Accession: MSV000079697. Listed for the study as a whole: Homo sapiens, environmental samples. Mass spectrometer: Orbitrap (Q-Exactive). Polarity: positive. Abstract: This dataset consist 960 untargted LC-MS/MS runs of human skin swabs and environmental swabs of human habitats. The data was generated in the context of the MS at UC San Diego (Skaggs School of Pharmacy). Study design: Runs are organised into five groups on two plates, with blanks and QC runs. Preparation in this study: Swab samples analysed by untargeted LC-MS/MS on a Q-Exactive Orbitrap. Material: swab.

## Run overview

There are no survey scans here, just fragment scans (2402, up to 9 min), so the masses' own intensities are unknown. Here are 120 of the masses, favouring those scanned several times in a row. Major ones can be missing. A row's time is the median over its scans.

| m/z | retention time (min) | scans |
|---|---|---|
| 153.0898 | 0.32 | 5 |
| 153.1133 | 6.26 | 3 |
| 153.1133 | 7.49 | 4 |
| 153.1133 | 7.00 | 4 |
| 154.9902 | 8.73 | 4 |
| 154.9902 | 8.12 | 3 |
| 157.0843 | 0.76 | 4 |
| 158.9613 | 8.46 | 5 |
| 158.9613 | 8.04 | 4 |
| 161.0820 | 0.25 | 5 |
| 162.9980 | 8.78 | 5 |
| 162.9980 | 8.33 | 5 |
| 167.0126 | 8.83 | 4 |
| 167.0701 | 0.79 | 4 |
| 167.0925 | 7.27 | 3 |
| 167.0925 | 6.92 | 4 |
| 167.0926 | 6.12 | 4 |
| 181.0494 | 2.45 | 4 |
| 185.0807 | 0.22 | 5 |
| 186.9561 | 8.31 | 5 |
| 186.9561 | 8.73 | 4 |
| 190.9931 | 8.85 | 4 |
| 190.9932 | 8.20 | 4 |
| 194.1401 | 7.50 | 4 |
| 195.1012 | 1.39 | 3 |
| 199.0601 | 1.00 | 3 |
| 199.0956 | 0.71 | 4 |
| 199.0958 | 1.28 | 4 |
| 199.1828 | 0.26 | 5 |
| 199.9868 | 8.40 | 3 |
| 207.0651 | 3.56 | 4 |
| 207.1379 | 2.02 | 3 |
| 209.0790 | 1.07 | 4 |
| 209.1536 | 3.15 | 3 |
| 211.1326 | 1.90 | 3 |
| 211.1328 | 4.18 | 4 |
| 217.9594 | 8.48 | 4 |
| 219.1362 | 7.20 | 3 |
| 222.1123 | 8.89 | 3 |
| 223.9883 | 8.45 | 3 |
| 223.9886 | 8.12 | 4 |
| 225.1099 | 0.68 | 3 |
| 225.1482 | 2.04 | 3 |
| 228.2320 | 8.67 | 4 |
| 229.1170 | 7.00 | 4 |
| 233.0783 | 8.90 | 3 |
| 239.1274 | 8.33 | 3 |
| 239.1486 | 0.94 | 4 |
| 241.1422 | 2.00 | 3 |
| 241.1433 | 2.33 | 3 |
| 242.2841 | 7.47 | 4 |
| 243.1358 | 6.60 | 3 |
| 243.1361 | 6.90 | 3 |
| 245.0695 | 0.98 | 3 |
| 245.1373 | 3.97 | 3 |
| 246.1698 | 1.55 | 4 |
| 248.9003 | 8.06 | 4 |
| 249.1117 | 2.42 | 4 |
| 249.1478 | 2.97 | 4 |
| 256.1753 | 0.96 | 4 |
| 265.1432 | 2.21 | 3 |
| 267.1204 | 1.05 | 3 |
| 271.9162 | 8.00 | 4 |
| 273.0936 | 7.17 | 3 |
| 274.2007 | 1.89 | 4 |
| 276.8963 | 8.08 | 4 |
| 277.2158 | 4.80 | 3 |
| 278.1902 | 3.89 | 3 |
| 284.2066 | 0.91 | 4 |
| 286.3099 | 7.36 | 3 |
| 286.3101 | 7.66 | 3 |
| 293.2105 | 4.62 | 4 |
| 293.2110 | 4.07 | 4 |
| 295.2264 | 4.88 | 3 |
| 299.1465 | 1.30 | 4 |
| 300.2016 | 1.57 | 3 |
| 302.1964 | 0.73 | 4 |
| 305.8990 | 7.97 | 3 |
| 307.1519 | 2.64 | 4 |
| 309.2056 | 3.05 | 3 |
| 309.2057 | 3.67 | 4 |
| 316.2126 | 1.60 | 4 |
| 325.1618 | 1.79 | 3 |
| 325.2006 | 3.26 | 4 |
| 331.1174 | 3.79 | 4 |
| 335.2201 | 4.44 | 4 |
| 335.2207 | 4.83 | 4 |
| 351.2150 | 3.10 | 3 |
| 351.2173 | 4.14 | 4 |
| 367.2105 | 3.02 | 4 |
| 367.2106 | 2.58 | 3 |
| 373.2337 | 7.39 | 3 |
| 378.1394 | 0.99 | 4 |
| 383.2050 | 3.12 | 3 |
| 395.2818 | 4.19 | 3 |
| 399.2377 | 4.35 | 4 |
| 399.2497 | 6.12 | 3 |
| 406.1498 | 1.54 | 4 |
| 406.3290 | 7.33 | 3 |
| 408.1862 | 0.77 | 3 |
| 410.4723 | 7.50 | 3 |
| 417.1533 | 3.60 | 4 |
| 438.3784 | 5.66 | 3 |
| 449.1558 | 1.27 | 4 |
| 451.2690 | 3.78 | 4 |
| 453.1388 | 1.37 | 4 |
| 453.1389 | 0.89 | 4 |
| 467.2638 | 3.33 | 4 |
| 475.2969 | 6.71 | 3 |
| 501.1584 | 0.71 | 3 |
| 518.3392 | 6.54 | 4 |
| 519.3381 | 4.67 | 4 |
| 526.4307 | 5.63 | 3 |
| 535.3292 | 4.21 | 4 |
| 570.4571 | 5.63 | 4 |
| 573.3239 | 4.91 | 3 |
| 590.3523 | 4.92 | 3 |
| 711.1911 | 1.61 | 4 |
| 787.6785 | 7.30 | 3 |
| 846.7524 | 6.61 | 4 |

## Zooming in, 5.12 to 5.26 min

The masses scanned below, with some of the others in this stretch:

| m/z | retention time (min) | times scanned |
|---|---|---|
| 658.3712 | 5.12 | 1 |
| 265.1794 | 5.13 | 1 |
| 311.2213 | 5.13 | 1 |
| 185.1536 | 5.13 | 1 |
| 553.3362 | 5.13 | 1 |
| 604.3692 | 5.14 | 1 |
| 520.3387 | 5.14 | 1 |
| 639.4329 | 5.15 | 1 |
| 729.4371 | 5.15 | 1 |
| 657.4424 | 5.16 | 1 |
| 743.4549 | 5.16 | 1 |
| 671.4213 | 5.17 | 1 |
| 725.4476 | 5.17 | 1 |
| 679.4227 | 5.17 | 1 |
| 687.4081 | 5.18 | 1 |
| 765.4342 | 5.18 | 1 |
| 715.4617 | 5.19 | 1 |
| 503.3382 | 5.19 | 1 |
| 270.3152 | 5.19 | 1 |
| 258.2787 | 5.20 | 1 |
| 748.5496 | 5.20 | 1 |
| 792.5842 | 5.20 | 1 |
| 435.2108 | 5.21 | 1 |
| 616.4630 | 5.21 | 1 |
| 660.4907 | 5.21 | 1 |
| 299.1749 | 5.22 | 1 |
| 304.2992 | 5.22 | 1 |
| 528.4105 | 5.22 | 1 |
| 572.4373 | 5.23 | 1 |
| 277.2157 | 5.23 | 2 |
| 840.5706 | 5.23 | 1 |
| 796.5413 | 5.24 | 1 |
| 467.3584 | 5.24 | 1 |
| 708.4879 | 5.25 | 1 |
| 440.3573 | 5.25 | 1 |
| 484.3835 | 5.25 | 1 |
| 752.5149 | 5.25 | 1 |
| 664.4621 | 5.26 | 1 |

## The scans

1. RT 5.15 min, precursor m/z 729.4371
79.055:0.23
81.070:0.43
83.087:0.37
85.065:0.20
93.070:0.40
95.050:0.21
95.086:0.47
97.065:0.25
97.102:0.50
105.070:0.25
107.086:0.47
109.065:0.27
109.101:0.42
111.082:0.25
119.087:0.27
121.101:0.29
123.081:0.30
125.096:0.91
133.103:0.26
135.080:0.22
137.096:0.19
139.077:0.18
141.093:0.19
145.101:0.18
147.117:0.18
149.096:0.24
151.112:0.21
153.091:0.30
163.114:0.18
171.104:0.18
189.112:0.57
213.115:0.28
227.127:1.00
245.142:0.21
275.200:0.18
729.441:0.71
Low-mass fragments fit 151.112 C10H15O+, 147.117 C11H15+, 145.101 C11H13+, 137.096 C9H13O+, 109.101 C8H13+, 109.065 C7H9O+, 107.086 C8H11+, 105.070 C8H9+, 97.102 C7H13+, 97.065 C6H9O+, 95.086 C7H11+, 95.050 C6H7O+, 93.070 C7H9+, 85.065 C5H9O+, 79.055 C6H7+. Formula: undetermined. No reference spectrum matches.

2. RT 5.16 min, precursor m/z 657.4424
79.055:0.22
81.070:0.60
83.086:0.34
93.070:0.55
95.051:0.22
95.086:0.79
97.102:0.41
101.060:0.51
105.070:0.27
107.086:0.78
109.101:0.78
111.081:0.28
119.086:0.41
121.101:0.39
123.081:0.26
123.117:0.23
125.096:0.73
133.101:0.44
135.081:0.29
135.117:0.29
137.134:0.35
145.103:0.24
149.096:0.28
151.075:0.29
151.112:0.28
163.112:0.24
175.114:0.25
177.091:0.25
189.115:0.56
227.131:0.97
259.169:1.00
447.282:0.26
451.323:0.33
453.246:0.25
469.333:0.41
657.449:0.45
Tentatively CCCCCCCCCC(=O)OCCOCCOCCOCCOCCOCCOCCOCCOCCOCCOCCO (C32H64O13, [M+H]+). A better scan would help confirm this. Confidence 0.60.
Peaks:
m/z 657.449 C32H65O13+ precursor
m/z 259.169 C17H23O2+
m/z 177.091 C11H13O2+
m/z 163.112 C11H15O+
m/z 151.112 C10H15O+
m/z 151.075 C9H11O2+
m/z 135.117 C10H15+
m/z 123.117 C9H15+
m/z 119.086 C9H11+
m/z 111.081 C7H11O+
m/z 109.101 C8H13+
m/z 107.086 C8H11+
m/z 105.070 C8H9+
m/z 101.060 C5H9O2+
m/z 97.102 C7H13+
m/z 95.086 C7H11+
m/z 93.070 C7H9+
m/z 83.086 C6H11+
m/z 81.070 C6H9+
m/z 79.055 C6H7+
Candidates for C32H64O13 [M+H]+, with the chance of each:
CCCCCCCCCC(=O)OCCOCCOCCOCCOCCOCCOCCOCCOCCOCCOCCO, p=60%
something else, p=40%

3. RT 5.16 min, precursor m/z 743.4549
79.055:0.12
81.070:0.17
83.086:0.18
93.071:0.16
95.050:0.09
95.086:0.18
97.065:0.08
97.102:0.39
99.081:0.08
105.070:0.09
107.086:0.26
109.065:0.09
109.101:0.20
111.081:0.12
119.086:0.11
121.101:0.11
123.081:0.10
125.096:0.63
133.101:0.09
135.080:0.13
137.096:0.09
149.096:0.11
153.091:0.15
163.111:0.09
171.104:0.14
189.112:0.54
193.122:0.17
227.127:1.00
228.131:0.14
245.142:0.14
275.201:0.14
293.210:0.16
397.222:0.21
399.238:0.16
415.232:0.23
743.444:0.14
Tentative composition C39H67O13+. This ion alone may not settle the call. Confidence 0.60.
Peaks:
m/z 415.232 C21H35O8+
m/z 399.238 C21H35O7+
m/z 397.222 C21H33O7+
m/z 293.210 C18H29O3+
m/z 275.201 C18H27O2+
m/z 227.127 C12H19O4+
m/z 193.122 C12H17O2+
m/z 189.112 C9H17O4+
m/z 163.111 C11H15O+
m/z 153.091 C9H13O2+
m/z 137.096 C9H13O+
m/z 119.086 C9H11+
m/z 111.081 C7H11O+
m/z 109.101 C8H13+
m/z 109.065 C7H9O+
m/z 107.086 C8H11+
m/z 105.070 C8H9+
m/z 99.081 C6H11O+
m/z 97.102 C7H13+
m/z 97.065 C6H9O+
m/z 95.086 C7H11+
m/z 95.050 C6H7O+
m/z 83.086 C6H11+
m/z 81.070 C6H9+
m/z 79.055 C6H7+

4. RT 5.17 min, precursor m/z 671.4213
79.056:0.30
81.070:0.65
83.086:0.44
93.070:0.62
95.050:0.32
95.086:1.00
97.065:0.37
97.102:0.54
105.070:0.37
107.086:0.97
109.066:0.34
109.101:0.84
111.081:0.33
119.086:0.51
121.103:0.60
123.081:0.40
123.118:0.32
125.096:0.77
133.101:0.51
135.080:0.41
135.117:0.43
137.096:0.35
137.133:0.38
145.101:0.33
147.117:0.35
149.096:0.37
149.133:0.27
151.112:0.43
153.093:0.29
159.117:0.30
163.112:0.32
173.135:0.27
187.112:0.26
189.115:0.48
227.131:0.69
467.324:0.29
Low-mass fragments fit 163.112 C11H15O+, 159.117 C12H15+, 151.112 C10H15O+, 149.133 C11H17+, 147.117 C11H15+, 145.101 C11H13+, 137.133 C10H17+, 137.096 C9H13O+, 135.117 C10H15+, 119.086 C9H11+, 111.081 C7H11O+, 109.101 C8H13+, 107.086 C8H11+, 105.070 C8H9+, 97.102 C7H13+, 97.065 C6H9O+, 95.086 C7H11+, 95.050 C6H7O+, 93.070 C7H9+. Formula: undetermined. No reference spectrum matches.

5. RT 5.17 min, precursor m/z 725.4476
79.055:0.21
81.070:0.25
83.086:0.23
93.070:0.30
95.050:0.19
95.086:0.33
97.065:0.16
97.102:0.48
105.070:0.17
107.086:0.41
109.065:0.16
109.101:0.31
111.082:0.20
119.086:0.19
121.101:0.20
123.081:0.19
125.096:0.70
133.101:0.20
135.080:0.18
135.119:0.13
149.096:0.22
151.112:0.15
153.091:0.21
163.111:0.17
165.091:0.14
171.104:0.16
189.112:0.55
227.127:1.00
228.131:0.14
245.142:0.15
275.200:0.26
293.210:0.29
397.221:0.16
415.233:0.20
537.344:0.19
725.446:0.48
Formula candidates: C39H65O12+, score 0.78; C40H61N4O8+, score 0.21. The first would be C39H64O12 as [M+H]+. Assuming C39H65O12+: fragment formulas: 537.344 C30H49O8+, 415.233 C21H35O8+, 397.221 C21H33O7+, 275.200 C18H27O2+, 227.127 C12H19O4+, 189.112 C9H17O4+, 165.091 C10H13O2+, 163.111 C11H15O+, 153.091 C9H13O2+, 151.112 C10H15O+, 119.086 C9H11+, 109.101 C8H13+, 109.065 C7H9O+, 107.086 C8H11+, 105.070 C8H9+, 97.102 C7H13+, 97.065 C6H9O+, 95.086 C7H11+, 95.050 C6H7O+, 93.070 C7H9+, 83.086 C6H11+, 81.070 C6H9+, 79.055 C6H7+. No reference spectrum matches.

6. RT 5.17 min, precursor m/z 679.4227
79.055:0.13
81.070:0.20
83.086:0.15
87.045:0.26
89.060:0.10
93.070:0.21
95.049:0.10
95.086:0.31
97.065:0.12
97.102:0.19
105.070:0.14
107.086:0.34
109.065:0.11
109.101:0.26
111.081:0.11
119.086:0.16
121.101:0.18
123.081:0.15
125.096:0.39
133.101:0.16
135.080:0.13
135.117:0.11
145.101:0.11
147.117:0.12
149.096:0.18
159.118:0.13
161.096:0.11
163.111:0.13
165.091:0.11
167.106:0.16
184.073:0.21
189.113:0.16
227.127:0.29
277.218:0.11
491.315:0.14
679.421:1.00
Appears at about the same time as scan 2, and together they fit one molecule, C32H64O13, as [M+H]+ there and [M+Na]+ here. From this scan alone: Low-mass fragments fit 163.111 C11H15O+, 147.117 C11H15+, 145.101 C11H13+, 135.117 C10H15+, 119.086 C9H11+, 111.081 C7H11O+, 109.101 C8H13+, 109.065 C7H9O+, 107.086 C8H11+, 105.070 C8H9+, 97.102 C7H13+, 97.065 C6H9O+, 95.086 C7H11+, 95.049 C6H7O+, 93.070 C7H9+, 89.060 C4H9O2+, 87.045 C4H7O2+, 83.086 C6H11+, 79.055 C6H7+. Often a marker: 89.060 (polyethylene glycol unit); isomers are possible. Formula: undetermined. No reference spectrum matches.

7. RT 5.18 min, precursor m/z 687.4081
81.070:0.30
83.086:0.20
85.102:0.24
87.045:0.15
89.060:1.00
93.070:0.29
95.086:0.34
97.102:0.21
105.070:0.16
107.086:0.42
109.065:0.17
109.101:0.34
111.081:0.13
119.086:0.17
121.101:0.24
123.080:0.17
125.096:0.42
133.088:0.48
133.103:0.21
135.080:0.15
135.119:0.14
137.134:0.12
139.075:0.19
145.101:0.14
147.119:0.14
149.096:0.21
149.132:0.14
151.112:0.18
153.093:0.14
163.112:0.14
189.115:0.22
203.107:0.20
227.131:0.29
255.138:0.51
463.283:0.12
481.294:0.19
Tentative composition C35H55N6O8+. The call may need more than this one scan. Confidence 0.63.
Peaks:
m/z 481.294 C30H41O5+
m/z 463.283 C30H39O4+
m/z 255.138 C17H19O2+
m/z 227.131 C15H17NO+•
m/z 203.107 C13H15O2+
m/z 189.115 C12H15NO+•
m/z 163.112 C11H15O+
m/z 151.112 C10H15O+
m/z 149.132 C11H17+
m/z 145.101 C11H13+
m/z 139.075 C8H11O2+
m/z 119.086 C9H11+
m/z 111.081 C7H11O+
m/z 109.101 C8H13+
m/z 109.065 C7H9O+
m/z 107.086 C8H11+
m/z 105.070 C8H9+
m/z 97.102 C7H13+
m/z 95.086 C7H11+
m/z 93.070 C7H9+
m/z 87.045 C4H7O2+
m/z 85.102 C6H13+
m/z 83.086 C6H11+
m/z 81.070 C6H9+

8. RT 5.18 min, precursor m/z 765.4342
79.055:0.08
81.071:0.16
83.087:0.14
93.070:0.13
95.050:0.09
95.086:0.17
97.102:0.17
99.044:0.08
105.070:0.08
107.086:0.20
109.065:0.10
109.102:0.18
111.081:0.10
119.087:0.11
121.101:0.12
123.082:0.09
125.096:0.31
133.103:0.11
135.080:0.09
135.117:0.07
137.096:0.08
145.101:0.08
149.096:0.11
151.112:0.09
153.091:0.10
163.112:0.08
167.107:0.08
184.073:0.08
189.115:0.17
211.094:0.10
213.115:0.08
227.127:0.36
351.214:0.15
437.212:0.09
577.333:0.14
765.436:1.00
Low-mass fragments fit 167.107 C10H15O2+, 163.112 C11H15O+, 153.091 C9H13O2+, 151.112 C10H15O+, 145.101 C11H13+, 137.096 C9H13O+, 135.117 C10H15+, 111.081 C7H11O+, 109.102 C8H13+, 109.065 C7H9O+, 107.086 C8H11+, 105.070 C8H9+, 99.044 C5H7O2+, 97.102 C7H13+, 95.086 C7H11+, 95.050 C6H7O+, 93.070 C7H9+. Formula: undetermined. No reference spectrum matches.

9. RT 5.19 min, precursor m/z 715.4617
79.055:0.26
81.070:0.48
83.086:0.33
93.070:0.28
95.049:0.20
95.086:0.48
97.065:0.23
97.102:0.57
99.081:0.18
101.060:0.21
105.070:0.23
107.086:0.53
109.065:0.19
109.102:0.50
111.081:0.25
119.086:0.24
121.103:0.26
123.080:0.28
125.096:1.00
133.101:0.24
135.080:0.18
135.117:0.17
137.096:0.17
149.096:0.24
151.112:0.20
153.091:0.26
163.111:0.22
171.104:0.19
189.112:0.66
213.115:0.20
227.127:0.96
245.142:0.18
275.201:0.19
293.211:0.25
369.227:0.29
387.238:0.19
Formula candidates: C38H67O12+, score 0.72. The first would be C38H66O12 as [M+H]+. Assuming C38H67O12+: peaks explained: 387.238 C20H35O7+, 369.227 C20H33O6+, 293.211 C18H29O3+, 275.201 C18H27O2+, 227.127 C12H19O4+, 189.112 C9H17O4+, 163.111 C11H15O+, 153.091 C9H13O2+, 151.112 C10H15O+, 137.096 C9H13O+, 135.117 C10H15+, 119.086 C9H11+, 111.081 C7H11O+, 109.102 C8H13+, 109.065 C7H9O+, 107.086 C8H11+, 105.070 C8H9+, 101.060 C5H9O2+, 99.081 C6H11O+, 97.102 C7H13+, 97.065 C6H9O+, 95.086 C7H11+, 95.049 C6H7O+, 93.070 C7H9+, 83.086 C6H11+, 81.070 C6H9+, 79.055 C6H7+. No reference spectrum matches.

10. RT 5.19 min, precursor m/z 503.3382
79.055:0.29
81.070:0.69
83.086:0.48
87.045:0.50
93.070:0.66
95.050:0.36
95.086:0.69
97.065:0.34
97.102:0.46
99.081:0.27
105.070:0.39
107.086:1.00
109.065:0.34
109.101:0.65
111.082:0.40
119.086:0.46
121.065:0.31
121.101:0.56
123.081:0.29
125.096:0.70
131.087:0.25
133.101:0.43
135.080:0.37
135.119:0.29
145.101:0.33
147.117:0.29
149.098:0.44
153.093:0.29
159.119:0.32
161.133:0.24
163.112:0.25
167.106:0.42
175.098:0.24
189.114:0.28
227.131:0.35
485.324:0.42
Level 4: C30H47O6+.
Peaks:
m/z 167.106 C10H15O2+
m/z 163.112 C11H15O+
m/z 161.133 C12H17+
m/z 147.117 C11H15+
m/z 145.101 C11H13+
m/z 121.065 C8H9O+
m/z 119.086 C9H11+
m/z 109.101 C8H13+
m/z 109.065 C7H9O+
m/z 107.086 C8H11+
m/z 105.070 C8H9+
m/z 99.081 C6H11O+
m/z 97.102 C7H13+
m/z 97.065 C6H9O+
m/z 95.086 C7H11+
m/z 95.050 C6H7O+
m/z 93.070 C7H9+
m/z 87.045 C4H7O2+
m/z 83.086 C6H11+
m/z 81.070 C6H9+
m/z 79.055 C6H7+

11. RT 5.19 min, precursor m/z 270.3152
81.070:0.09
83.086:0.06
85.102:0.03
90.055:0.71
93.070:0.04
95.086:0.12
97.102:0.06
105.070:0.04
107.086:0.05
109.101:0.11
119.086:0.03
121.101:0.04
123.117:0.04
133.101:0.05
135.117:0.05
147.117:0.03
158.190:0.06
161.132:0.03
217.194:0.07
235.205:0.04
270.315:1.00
Composition C18H40N+; not identified further. A better scan would help confirm this.

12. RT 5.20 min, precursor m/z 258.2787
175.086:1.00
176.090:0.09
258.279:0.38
Tentative composition C16H36NO+. A better scan would help confirm this. Much of the strong signal is not assigned to this ion.

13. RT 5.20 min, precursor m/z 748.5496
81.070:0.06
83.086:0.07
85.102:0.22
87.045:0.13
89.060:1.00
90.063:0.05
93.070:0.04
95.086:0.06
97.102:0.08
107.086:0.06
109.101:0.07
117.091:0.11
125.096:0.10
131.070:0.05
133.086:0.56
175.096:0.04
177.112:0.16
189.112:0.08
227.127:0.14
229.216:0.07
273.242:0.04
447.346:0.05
Low-mass fragments fit 117.091 C6H13O2+, 109.101 C8H13+, 107.086 C8H11+, 97.102 C7H13+, 95.086 C7H11+, 89.060 C4H9O2+, 87.045 C4H7O2+, 85.102 C6H13+, 83.086 C6H11+, 81.070 C6H9+. Often a marker: 89.060 (polyethylene glycol unit); isomers are possible. Formula candidates: C40H79NO9P+, score 0.36. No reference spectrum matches.

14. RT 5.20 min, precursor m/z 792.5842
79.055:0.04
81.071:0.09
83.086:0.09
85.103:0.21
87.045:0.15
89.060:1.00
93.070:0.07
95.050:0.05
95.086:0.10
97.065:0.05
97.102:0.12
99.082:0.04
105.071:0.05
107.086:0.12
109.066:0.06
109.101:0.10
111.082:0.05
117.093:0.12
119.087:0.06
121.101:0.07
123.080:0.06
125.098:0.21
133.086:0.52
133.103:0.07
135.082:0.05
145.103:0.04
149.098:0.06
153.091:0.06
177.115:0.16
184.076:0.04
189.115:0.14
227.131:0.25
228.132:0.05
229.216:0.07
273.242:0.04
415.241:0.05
Low-mass fragments fit 153.091 C9H13O2+, 109.101 C8H13+, 107.086 C8H11+, 97.102 C7H13+, 97.065 C6H9O+, 95.086 C7H11+, 93.070 C7H9+, 89.060 C4H9O2+, 83.086 C6H11+. Often a marker: 89.060 (polyethylene glycol unit); isomers are possible. Formula: undetermined. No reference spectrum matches.

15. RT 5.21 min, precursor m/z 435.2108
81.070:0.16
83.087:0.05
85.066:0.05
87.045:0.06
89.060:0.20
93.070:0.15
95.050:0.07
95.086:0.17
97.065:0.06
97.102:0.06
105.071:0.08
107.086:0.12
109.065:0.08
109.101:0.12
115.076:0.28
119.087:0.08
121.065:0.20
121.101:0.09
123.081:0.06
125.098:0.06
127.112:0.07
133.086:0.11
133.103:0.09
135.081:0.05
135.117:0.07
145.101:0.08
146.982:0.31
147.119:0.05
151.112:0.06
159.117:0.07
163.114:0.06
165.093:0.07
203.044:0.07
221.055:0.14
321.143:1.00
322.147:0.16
Low-mass fragments fit 159.117 C12H15+, 151.112 C10H15O+, 145.101 C11H13+, 135.117 C10H15+, 127.112 C8H15O+, 121.065 C8H9O+, 115.076 C6H11O2+, 109.101 C8H13+, 109.065 C7H9O+, 107.086 C8H11+, 97.102 C7H13+, 97.065 C6H9O+, 95.086 C7H11+, 95.050 C6H7O+, 93.070 C7H9+, 89.060 C4H9O2+. Often a marker: 89.060 (polyethylene glycol unit); isomers are possible. Formula: undetermined. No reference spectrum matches.

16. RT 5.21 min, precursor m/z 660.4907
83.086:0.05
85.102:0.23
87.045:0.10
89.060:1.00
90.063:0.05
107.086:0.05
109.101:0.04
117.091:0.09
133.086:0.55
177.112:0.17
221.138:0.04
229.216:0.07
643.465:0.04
[M+NH4]+ of C32H66O12; a weak lead is CCCCCCCCCCOCCOCCOCCOCCOCCOCCOCCOCCOCCOCCOCCO or something close to it. Confidence 0.57.
Peaks:
m/z 229.216 C14H29O2+
m/z 221.138 C10H21O5+
m/z 177.112 C8H17O4+
m/z 117.091 C6H13O2+
m/z 109.101 C8H13+
m/z 107.086 C8H11+
m/z 89.060 C4H9O2+
m/z 87.045 C4H7O2+
m/z 85.102 C6H13+
m/z 83.086 C6H11+

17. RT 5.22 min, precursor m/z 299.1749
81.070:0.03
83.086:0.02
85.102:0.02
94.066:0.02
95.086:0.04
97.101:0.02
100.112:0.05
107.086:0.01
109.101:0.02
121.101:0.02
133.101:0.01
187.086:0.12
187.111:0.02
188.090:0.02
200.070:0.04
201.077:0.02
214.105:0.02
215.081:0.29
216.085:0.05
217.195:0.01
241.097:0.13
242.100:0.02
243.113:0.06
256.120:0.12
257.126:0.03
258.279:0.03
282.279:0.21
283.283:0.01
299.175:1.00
C18H22N2O2, seen as [M+H]+. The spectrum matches 6PPD-quinone, CC(C)CC(C)NC1=CC(=O)C(Nc2ccccc2)=CC1=O (MSI level 2).
Peaks:
m/z 299.175 C18H23N2O2+ precursor
m/z 256.120 C15H16N2O2+•
m/z 243.113 C14H15N2O2+ from *C(C)NC1=CC(=O)C(Nc2ccccc2)=CC1=O
m/z 241.097 C14H13N2O2+ from *C(C)NC1=CC(=O)C(Nc2ccccc2)=CC1=O
m/z 215.081 C12H11N2O2+ (C6H12 lost)
m/z 200.070 C12H10NO2+ (C6H13N lost)
m/z 187.111 C13H15O+ (C5H8N2O lost)
m/z 187.086 C11H11N2O+ (C7H12O lost)
m/z 109.101 C8H13+ (C10H10N2O2 lost)
m/z 107.086 C8H11+ (C10H12N2O2 lost)
m/z 100.112 C6H14N+ (C12H9NO2 lost)
m/z 97.101 C7H13+
m/z 95.086 C7H11+
m/z 94.066 C6H8N+
m/z 85.102 C6H13+
m/z 83.086 C6H11+
m/z 81.070 C6H9+

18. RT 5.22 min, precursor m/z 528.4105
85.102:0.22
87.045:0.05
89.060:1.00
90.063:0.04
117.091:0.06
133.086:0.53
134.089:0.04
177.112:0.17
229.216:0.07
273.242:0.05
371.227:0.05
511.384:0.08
[M+NH4]+ of C26H54O9; a weak lead is CCCCCCCCCCOCCOCCOCCOCCOCCOCCOCCOCCO or something close to it. Confidence 0.57. Class: Organooxygen compounds.
Peaks:
m/z 511.384 C26H55O9+ (NH3 lost)
m/z 371.227 C16H35O9+ (C10H23N lost)
m/z 273.242 C16H33O3+
m/z 229.216 C14H29O2+
m/z 177.112 C8H17O4+
m/z 117.091 C6H13O2+
m/z 89.060 C4H9O2+
m/z 87.045 C4H7O2+
m/z 85.102 C6H13+

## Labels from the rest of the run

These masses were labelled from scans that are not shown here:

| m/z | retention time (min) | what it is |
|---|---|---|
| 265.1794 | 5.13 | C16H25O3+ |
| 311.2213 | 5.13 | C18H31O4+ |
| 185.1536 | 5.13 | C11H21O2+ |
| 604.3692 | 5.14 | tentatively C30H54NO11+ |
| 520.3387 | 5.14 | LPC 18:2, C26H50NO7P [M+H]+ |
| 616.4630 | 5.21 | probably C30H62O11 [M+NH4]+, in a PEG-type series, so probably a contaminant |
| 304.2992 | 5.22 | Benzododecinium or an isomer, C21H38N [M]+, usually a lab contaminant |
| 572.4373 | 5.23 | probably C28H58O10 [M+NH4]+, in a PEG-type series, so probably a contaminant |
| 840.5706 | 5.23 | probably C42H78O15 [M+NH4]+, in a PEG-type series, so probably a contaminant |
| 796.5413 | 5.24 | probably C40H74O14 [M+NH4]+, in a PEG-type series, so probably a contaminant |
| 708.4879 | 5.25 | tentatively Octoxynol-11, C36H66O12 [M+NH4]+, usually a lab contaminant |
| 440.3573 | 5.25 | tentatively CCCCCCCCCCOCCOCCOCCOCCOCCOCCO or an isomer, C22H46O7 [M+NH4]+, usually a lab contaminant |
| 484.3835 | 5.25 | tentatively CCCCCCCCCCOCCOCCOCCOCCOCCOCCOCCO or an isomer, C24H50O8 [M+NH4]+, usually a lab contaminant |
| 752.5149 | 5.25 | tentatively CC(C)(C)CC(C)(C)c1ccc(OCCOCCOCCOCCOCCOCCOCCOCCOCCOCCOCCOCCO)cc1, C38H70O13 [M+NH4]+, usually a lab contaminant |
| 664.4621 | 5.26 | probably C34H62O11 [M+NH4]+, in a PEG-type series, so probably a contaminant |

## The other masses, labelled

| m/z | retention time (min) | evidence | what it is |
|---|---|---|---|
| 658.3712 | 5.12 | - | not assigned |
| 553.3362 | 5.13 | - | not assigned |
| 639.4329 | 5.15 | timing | probably [M+H-H2O]+ of the molecule that gives 657.4424 (C32H64O13), usually a lab contaminant |
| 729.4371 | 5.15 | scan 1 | not assigned |
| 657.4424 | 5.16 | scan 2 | tentatively CCCCCCCCCC(=O)OCCOCCOCCOCCOCCOCCOCCOCCOCCOCCOCCO, C32H64O13 [M+H]+, usually a lab contaminant |
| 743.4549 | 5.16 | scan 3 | tentatively C39H67O13+ |
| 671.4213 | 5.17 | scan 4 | not assigned |
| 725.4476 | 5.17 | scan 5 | not assigned |
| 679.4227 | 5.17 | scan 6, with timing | probably [M+Na]+ of the molecule that gives 657.4424 (C32H64O13), usually a lab contaminant |
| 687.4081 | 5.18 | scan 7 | tentatively C35H55N6O8+ |
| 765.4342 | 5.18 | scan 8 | not assigned |
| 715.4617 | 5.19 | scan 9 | not assigned |
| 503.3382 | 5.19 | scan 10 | C30H47O6+ |
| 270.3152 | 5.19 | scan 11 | probably C18H40N+ |
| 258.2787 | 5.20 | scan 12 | tentatively C16H36NO+ (the spectrum may be mixed) |
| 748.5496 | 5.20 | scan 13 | not assigned |
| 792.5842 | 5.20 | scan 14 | not assigned |
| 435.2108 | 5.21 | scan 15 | not assigned |
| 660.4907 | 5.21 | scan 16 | tentatively CCCCCCCCCCOCCOCCOCCOCCOCCOCCOCCOCCOCCOCCOCCO or an isomer, C32H66O12 [M+NH4]+, usually a lab contaminant |
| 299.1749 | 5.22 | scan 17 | putatively 6PPD-quinone, C18H22N2O2 [M+H]+, usually a lab contaminant |
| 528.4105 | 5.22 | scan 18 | tentatively CCCCCCCCCCOCCOCCOCCOCCOCCOCCOCCOCCO or an isomer, C26H54O9 [M+NH4]+, usually a lab contaminant |
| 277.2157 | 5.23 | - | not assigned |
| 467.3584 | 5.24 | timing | probably [M+H]+ of the molecule that gives 484.3835 (tentatively CCCCCCCCCCOCCOCCOCCOCCOCCOCCOCCO or an isomer), usually a lab contaminant |

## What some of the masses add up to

- At 5.16 min, 3 masses probably come from one molecule, tentatively CCCCCCCCCC(=O)OCCOCCOCCOCCOCCOCCOCCOCCOCCOCCOCCO (C32H64O13), usually a lab contaminant: 657.4424 [M+H]+, 679.4227 [M+Na]+ and 639.4329 [M+H-H2O]+.
- At 5.25 min, 2 masses probably come from one molecule, tentatively CCCCCCCCCCOCCOCCOCCOCCOCCOCCOCCO or an isomer (C24H50O8), usually a lab contaminant: 484.3835 [M+NH4]+ and 467.3584 [M+H]+.